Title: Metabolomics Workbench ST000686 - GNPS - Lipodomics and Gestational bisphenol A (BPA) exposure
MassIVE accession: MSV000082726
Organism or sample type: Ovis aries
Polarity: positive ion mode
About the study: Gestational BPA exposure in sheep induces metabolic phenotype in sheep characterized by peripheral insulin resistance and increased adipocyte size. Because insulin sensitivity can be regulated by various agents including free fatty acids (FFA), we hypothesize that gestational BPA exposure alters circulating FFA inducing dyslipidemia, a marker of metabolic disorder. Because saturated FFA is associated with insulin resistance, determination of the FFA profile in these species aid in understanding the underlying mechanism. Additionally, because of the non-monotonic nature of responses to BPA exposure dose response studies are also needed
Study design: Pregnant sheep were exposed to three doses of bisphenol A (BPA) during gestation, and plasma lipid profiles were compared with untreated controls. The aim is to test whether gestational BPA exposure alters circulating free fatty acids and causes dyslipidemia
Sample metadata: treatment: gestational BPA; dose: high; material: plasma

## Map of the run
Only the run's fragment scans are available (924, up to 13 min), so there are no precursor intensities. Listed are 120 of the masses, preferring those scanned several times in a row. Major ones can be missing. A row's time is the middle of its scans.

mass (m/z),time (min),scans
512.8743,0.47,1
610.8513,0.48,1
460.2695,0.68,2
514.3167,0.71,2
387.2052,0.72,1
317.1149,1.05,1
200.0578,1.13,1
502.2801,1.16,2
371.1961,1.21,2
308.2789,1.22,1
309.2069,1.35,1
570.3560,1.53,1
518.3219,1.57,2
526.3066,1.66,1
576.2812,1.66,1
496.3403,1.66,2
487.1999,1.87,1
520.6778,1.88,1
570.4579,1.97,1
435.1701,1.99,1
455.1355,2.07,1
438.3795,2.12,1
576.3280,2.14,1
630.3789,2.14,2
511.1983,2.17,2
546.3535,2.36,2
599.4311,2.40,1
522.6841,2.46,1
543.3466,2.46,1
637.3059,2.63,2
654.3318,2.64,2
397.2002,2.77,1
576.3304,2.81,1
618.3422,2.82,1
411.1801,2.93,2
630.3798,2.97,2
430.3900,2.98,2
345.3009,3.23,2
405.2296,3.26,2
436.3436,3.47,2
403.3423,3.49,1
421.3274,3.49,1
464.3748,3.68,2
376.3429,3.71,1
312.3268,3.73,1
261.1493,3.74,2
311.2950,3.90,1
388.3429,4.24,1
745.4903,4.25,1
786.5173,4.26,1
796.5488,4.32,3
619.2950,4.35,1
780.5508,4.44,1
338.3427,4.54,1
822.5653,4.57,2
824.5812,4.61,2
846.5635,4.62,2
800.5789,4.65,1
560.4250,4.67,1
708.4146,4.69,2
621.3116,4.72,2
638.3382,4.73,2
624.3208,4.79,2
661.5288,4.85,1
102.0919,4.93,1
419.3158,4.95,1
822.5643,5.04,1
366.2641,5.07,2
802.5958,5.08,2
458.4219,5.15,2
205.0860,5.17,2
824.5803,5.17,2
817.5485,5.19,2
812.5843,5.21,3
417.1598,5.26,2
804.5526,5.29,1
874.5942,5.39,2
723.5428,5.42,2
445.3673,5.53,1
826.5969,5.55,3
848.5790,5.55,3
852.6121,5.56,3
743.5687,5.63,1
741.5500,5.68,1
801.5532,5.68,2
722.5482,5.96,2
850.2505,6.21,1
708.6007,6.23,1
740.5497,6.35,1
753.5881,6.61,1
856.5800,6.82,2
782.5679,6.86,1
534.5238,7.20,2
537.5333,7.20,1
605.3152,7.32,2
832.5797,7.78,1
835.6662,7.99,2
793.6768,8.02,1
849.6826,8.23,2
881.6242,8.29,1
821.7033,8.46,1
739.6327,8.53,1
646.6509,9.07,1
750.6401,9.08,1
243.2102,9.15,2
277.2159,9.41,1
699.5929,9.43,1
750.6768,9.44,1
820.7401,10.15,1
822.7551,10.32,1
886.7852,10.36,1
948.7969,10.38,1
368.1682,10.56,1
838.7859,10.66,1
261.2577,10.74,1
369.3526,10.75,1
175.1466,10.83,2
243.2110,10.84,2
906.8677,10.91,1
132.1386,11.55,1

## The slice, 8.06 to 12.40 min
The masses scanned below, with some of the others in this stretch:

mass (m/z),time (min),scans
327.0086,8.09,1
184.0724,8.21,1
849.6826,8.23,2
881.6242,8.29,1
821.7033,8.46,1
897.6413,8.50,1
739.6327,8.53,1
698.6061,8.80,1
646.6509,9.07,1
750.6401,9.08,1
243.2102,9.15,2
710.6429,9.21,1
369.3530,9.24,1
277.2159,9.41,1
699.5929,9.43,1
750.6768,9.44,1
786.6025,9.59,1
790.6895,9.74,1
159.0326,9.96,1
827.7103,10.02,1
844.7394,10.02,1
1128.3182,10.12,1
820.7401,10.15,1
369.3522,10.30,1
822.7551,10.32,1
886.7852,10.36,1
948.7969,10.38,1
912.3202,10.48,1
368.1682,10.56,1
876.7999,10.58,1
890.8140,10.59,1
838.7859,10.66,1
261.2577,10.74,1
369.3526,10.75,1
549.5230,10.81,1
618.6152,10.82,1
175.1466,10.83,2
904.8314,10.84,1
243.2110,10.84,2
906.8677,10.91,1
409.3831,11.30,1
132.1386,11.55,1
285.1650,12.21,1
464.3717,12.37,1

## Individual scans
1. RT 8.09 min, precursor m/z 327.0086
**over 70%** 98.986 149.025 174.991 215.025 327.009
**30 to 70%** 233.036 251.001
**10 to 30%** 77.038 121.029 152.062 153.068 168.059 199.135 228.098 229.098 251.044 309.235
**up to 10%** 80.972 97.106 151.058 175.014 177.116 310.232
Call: Likely formula C9H18Cl3O4P ([M+H]+, ion C9H19Cl3O4P+).

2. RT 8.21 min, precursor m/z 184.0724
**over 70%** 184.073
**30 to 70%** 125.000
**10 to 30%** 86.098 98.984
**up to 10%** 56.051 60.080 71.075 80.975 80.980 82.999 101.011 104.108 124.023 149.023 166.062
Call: Ion formula C5H15NO4P+; adduct and structure open. (p = 1.00).
Assigned peaks:
184.073 = C5H15NO4P+ (precursor)
166.062 = C5H13NO3P+ (loss of H2O)
125.000 = C2H6O4P+ (loss of C3H9N)
104.108 = C5H14NO+ (loss of HPO3)
98.984 = H4O4P+ (loss of C5H11N)
86.098 = C5H12N+ (loss of H3PO4)
60.080 = C3H10N+

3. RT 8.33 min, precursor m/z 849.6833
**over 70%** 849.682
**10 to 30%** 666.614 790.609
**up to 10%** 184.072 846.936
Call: Lipid SM 43:2;O2 (C48H95N2O6P, [M+Na]+); chains and positions are not fixed. (p = 0.99).
Assigned peaks:
849.682 = C48H95N2NaO6P+ (precursor)
790.609 = C45H86NNaO6P+ (loss of C3H9N)

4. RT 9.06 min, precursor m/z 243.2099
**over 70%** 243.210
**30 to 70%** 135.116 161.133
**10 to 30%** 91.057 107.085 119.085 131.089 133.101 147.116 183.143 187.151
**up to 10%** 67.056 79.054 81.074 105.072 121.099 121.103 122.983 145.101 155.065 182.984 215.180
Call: Ion formula C18H27+; adduct and structure open. (p = 0.99).
Assigned peaks:
243.210 = C18H27+ (precursor)
215.180 = C16H23+ (loss of C2H4)
161.133 = C12H17+ (loss of C6H10)
147.116 = C11H15+ (loss of C7H12)
145.101 = C11H13+ (loss of C7H14)
135.116 = C10H15+
133.101 = C10H13+
119.085 = C9H11+
107.085 = C8H11+
79.054 = C6H7+

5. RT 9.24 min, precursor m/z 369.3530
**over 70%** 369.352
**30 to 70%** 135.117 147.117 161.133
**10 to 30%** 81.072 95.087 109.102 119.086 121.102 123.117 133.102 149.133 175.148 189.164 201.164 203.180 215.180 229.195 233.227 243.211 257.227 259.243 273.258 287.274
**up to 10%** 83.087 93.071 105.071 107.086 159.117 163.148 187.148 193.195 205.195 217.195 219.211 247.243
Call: Ion formula C27H45+; adduct and structure open. (p = 1.00). Class: Steroids and steroid derivatives.
Assigned peaks:
369.352 = C27H45+ (precursor)
287.274 = C21H35+ (loss of C6H10)
273.258 = C20H33+ (loss of C7H12)
259.243 = C19H31+
257.227 = C19H29+
247.243 = C18H31+
243.211 = C18H27+
233.227 = C17H29+
229.195 = C17H25+
219.211 = C16H27+
217.195 = C16H25+
215.180 = C16H23+
205.195 = C15H25+
203.180 = C15H23+
201.164 = C15H21+
193.195 = C14H25+
189.164 = C14H21+
187.148 = C14H19+
175.148 = C13H19+
163.148 = C12H19+
161.133 = C12H17+
159.117 = C12H15+
149.133 = C11H17+
147.117 = C11H15+
135.117 = C10H15+
133.102 = C10H13+
123.117 = C9H15+
121.102 = C9H13+
119.086 = C9H11+
109.102 = C8H13+
107.086 = C8H11+
105.071 = C8H9+
95.087 = C7H11+
93.071 = C7H9+
83.087 = C6H11+

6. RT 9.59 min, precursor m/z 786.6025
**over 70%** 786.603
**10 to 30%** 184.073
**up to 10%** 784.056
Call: Ion formula C44H85NO8P+; adduct and structure open. (p = 0.97). Class: Glycerophospholipids. This scan alone may not settle the call.
Assigned peaks:
786.603 = C44H85NO8P+ (precursor)
184.073 = C5H15NO4P+

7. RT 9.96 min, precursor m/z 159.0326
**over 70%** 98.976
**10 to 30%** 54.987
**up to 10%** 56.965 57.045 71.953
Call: Reads as inorganic or metal-containing ion. (p = 0.80)

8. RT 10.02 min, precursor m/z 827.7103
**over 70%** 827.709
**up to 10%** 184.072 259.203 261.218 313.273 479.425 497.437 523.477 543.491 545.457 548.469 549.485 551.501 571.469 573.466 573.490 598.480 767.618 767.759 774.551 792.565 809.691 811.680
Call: Best ion formula, uncertain: C51H96NaO6+. (p = 0.73).
Assigned peaks:
827.709 = C51H96NaO6+ (precursor)
811.680 = C50H92NaO6+ (loss of CH4)
571.469 = C35H64NaO4+
523.477 = C33H63O4+
497.437 = C32H58NaO2+
479.425 = C32H56NaO+
313.273 = C19H37O3+
261.218 = C16H30NaO+

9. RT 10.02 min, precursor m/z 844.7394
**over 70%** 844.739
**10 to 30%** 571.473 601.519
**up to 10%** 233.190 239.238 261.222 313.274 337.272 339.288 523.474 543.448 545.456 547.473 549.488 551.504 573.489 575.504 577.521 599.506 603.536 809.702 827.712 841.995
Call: Level 3: TG 50:4 | C53H94O6 | [M+NH4]+. Sum composition; the individual chains are not resolved.
Assigned peaks:
844.739 = C53H98NO6+ (precursor)
827.712 = C53H95O6+ (loss of NH3)
809.702 = C53H93O5+ (loss of H2O + NH3)
603.536 = C39H71O4+
601.519 = C39H69O4+
599.506 = C39H67O4+
577.521 = C37H69O4+
575.504 = C37H67O4+
573.489 = C37H65O4+
571.473 = C37H63O4+
551.504 = C35H67O4+
549.488 = C35H65O4+
547.473 = C35H63O4+
545.456 = C35H61O4+
523.474 = C33H63O4+
339.288 = C21H39O3+
337.272 = C21H37O3+
313.274 = C19H37O3+
261.222 = C18H29O+
239.238 = C16H31O+
233.190 = C16H25O+

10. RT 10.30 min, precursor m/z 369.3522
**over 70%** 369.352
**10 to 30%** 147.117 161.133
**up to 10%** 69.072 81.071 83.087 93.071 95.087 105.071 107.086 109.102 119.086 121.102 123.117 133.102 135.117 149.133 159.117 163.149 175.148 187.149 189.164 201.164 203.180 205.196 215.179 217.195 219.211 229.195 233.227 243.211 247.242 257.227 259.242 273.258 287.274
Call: Ion formula C27H45+; adduct and structure open. (p = 1.00).
Assigned peaks:
369.352 = C27H45+ (precursor)
287.274 = C21H35+ (loss of C6H10)
273.258 = C20H33+ (loss of C7H12)
259.242 = C19H31+
257.227 = C19H29+
247.242 = C18H31+
243.211 = C18H27+
233.227 = C17H29+
229.195 = C17H25+
219.211 = C16H27+
217.195 = C16H25+
215.179 = C16H23+
205.196 = C15H25+
203.180 = C15H23+
201.164 = C15H21+
189.164 = C14H21+
187.149 = C14H19+
175.148 = C13H19+
163.149 = C12H19+
161.133 = C12H17+
159.117 = C12H15+
149.133 = C11H17+
147.117 = C11H15+
135.117 = C10H15+
133.102 = C10H13+
123.117 = C9H15+
121.102 = C9H13+
119.086 = C9H11+
109.102 = C8H13+
107.086 = C8H11+
105.071 = C8H9+
95.087 = C7H11+
93.071 = C7H9+
83.087 = C6H11+
81.071 = C6H9+

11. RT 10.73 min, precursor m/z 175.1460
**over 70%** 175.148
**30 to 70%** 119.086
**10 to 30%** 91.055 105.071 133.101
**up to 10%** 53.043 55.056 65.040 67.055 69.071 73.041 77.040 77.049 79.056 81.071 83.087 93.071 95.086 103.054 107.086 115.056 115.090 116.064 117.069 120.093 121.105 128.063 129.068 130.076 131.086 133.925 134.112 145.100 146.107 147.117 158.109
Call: Ion formula C13H19+; adduct and structure open. (p = 1.00).
Assigned peaks:
175.148 = C13H19+ (precursor)
147.117 = C11H15+ (loss of C2H4)
145.100 = C11H13+ (loss of C2H6)
133.101 = C10H13+ (loss of C3H6)
131.086 = C10H11+ (loss of C3H8)
119.086 = C9H11+ (loss of C4H8)
117.069 = C9H9+ (loss of C4H10)
107.086 = C8H11+ (loss of C5H8)
105.071 = C8H9+ (loss of C5H10)
95.086 = C7H11+ (loss of C6H8)
93.071 = C7H9+ (loss of C6H10)
91.055 = C7H7+ (loss of C6H12)
83.087 = C6H11+ (loss of C7H8)
81.071 = C6H9+ (loss of C7H10)
79.056 = C6H7+ (loss of C7H12)
69.071 = C5H9+
67.055 = C5H7+

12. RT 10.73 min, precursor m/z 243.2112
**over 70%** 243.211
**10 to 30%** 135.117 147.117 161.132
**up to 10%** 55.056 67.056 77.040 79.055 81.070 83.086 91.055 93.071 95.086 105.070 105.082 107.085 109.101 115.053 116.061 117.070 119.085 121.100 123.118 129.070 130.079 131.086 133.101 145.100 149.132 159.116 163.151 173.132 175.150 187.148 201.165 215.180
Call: Ion formula C18H27+; adduct and structure open. (p = 1.00).
Assigned peaks:
243.211 = C18H27+ (precursor)
215.180 = C16H23+ (loss of C2H4)
201.165 = C15H21+ (loss of C3H6)
187.148 = C14H19+ (loss of C4H8)
175.150 = C13H19+ (loss of C5H8)
173.132 = C13H17+ (loss of C5H10)
161.132 = C12H17+ (loss of C6H10)
159.116 = C12H15+ (loss of C6H12)
149.132 = C11H17+ (loss of C7H10)
147.117 = C11H15+ (loss of C7H12)
145.100 = C11H13+ (loss of C7H14)
135.117 = C10H15+
133.101 = C10H13+
131.086 = C10H11+
129.070 = C10H9+
123.118 = C9H15+
121.100 = C9H13+
119.085 = C9H11+
117.070 = C9H9+
109.101 = C8H13+
107.085 = C8H11+
105.070 = C8H9+
95.086 = C7H11+
93.071 = C7H9+
91.055 = C7H7+
83.086 = C6H11+
81.070 = C6H9+
79.055 = C6H7+
77.040 = C6H5+

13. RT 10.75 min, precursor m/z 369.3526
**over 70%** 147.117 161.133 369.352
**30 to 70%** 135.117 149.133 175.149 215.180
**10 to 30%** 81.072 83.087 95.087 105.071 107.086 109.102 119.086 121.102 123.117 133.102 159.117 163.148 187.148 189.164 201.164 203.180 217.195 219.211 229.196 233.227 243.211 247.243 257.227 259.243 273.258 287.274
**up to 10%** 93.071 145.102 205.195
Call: Ion formula C27H45+; adduct and structure open. (p = 1.00).
Assigned peaks:
369.352 = C27H45+ (precursor)
287.274 = C21H35+ (loss of C6H10)
273.258 = C20H33+ (loss of C7H12)
259.243 = C19H31+
257.227 = C19H29+
247.243 = C18H31+
243.211 = C18H27+
233.227 = C17H29+
229.196 = C17H25+
219.211 = C16H27+
217.195 = C16H25+
215.180 = C16H23+
205.195 = C15H25+
203.180 = C15H23+
201.164 = C15H21+
189.164 = C14H21+
187.148 = C14H19+
175.149 = C13H19+
163.148 = C12H19+
161.133 = C12H17+
159.117 = C12H15+
149.133 = C11H17+
147.117 = C11H15+
145.102 = C11H13+
135.117 = C10H15+
133.102 = C10H13+
123.117 = C9H15+
121.102 = C9H13+
119.086 = C9H11+
109.102 = C8H13+
107.086 = C8H11+
105.071 = C8H9+
95.087 = C7H11+
93.071 = C7H9+
83.087 = C6H11+

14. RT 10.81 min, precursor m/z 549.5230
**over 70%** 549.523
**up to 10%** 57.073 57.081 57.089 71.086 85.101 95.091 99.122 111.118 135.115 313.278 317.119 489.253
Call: By mass alone: 111.118 C8H15+, 85.101 C6H13+, 71.086 C5H11+. No confident formula. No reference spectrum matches.

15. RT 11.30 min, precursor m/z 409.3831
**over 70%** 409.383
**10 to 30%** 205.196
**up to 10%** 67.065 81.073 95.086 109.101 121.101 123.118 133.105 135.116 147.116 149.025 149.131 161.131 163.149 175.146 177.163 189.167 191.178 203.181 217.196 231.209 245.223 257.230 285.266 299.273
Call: Best ion formula, uncertain: C30H49+. The call may need more than this one scan. (p = 0.57).
Assigned peaks:
409.383 = C30H49+ (precursor)
299.273 = C22H35+
231.209 = C17H27+
217.196 = C16H25+
205.196 = C15H25+
203.181 = C15H23+
191.178 = C14H23+
177.163 = C13H21+
163.149 = C12H19+
147.116 = C11H15+
135.116 = C10H15+
123.118 = C9H15+
121.101 = C9H13+
109.101 = C8H13+
95.086 = C7H11+

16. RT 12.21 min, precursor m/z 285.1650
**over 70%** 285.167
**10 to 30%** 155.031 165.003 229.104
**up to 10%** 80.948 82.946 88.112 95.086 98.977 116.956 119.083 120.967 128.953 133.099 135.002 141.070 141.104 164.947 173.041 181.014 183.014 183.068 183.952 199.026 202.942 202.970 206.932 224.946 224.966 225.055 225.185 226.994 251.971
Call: Mass differences fit C4H8 to 229.104. By mass alone: 88.112 C5H14N+. No confident formula. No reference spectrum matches.

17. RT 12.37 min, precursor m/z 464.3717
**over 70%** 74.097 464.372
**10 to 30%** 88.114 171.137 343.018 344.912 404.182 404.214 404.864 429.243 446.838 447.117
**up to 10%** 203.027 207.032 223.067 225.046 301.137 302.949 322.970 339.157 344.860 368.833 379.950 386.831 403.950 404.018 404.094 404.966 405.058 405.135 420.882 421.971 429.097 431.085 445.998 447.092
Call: Best ion formula, uncertain: C28H50NO4+. This scan alone may not settle the call.

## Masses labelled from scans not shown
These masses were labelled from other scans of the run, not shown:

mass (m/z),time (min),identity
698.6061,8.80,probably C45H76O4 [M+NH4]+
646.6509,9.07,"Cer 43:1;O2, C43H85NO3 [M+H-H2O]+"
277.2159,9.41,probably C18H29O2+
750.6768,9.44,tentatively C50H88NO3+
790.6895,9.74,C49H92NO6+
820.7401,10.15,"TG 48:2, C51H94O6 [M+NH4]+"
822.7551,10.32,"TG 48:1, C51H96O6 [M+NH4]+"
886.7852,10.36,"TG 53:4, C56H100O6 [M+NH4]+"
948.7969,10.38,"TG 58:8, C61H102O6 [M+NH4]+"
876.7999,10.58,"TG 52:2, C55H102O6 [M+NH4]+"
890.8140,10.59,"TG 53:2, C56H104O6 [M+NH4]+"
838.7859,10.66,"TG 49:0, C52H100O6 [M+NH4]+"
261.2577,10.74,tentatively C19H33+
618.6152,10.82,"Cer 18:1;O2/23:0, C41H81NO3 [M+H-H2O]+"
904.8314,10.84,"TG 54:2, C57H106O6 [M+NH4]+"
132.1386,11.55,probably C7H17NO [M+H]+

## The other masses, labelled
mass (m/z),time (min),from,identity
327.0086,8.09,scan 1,probably C9H18Cl3O4P [M+H]+
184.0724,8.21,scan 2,C5H15NO4P+
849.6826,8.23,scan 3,"SM 43:2;O2, C48H95N2O6P [M+Na]+"
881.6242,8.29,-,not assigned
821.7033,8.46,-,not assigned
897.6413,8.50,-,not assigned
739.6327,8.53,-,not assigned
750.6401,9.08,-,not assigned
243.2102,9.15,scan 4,C18H27+
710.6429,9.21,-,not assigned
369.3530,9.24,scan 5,C27H45+
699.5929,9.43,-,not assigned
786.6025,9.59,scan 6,probably C44H85NO8P+
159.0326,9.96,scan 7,probably an inorganic or metal-containing ion
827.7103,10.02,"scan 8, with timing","tentatively C51H96NaO6+, though it may just be [M+H]+ of the molecule that gives 844.7394 (TG 50:4)"
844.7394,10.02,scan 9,"TG 50:4, C53H94O6 [M+NH4]+"
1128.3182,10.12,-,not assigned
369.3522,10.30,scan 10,C27H45+
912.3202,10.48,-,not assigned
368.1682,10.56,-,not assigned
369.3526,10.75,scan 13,C27H45+
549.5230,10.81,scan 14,not assigned
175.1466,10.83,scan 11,C13H19+
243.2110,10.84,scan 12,C18H27+
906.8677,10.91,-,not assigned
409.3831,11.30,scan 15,tentatively C30H49+
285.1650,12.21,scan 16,not assigned
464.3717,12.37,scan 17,tentatively C28H50NO4+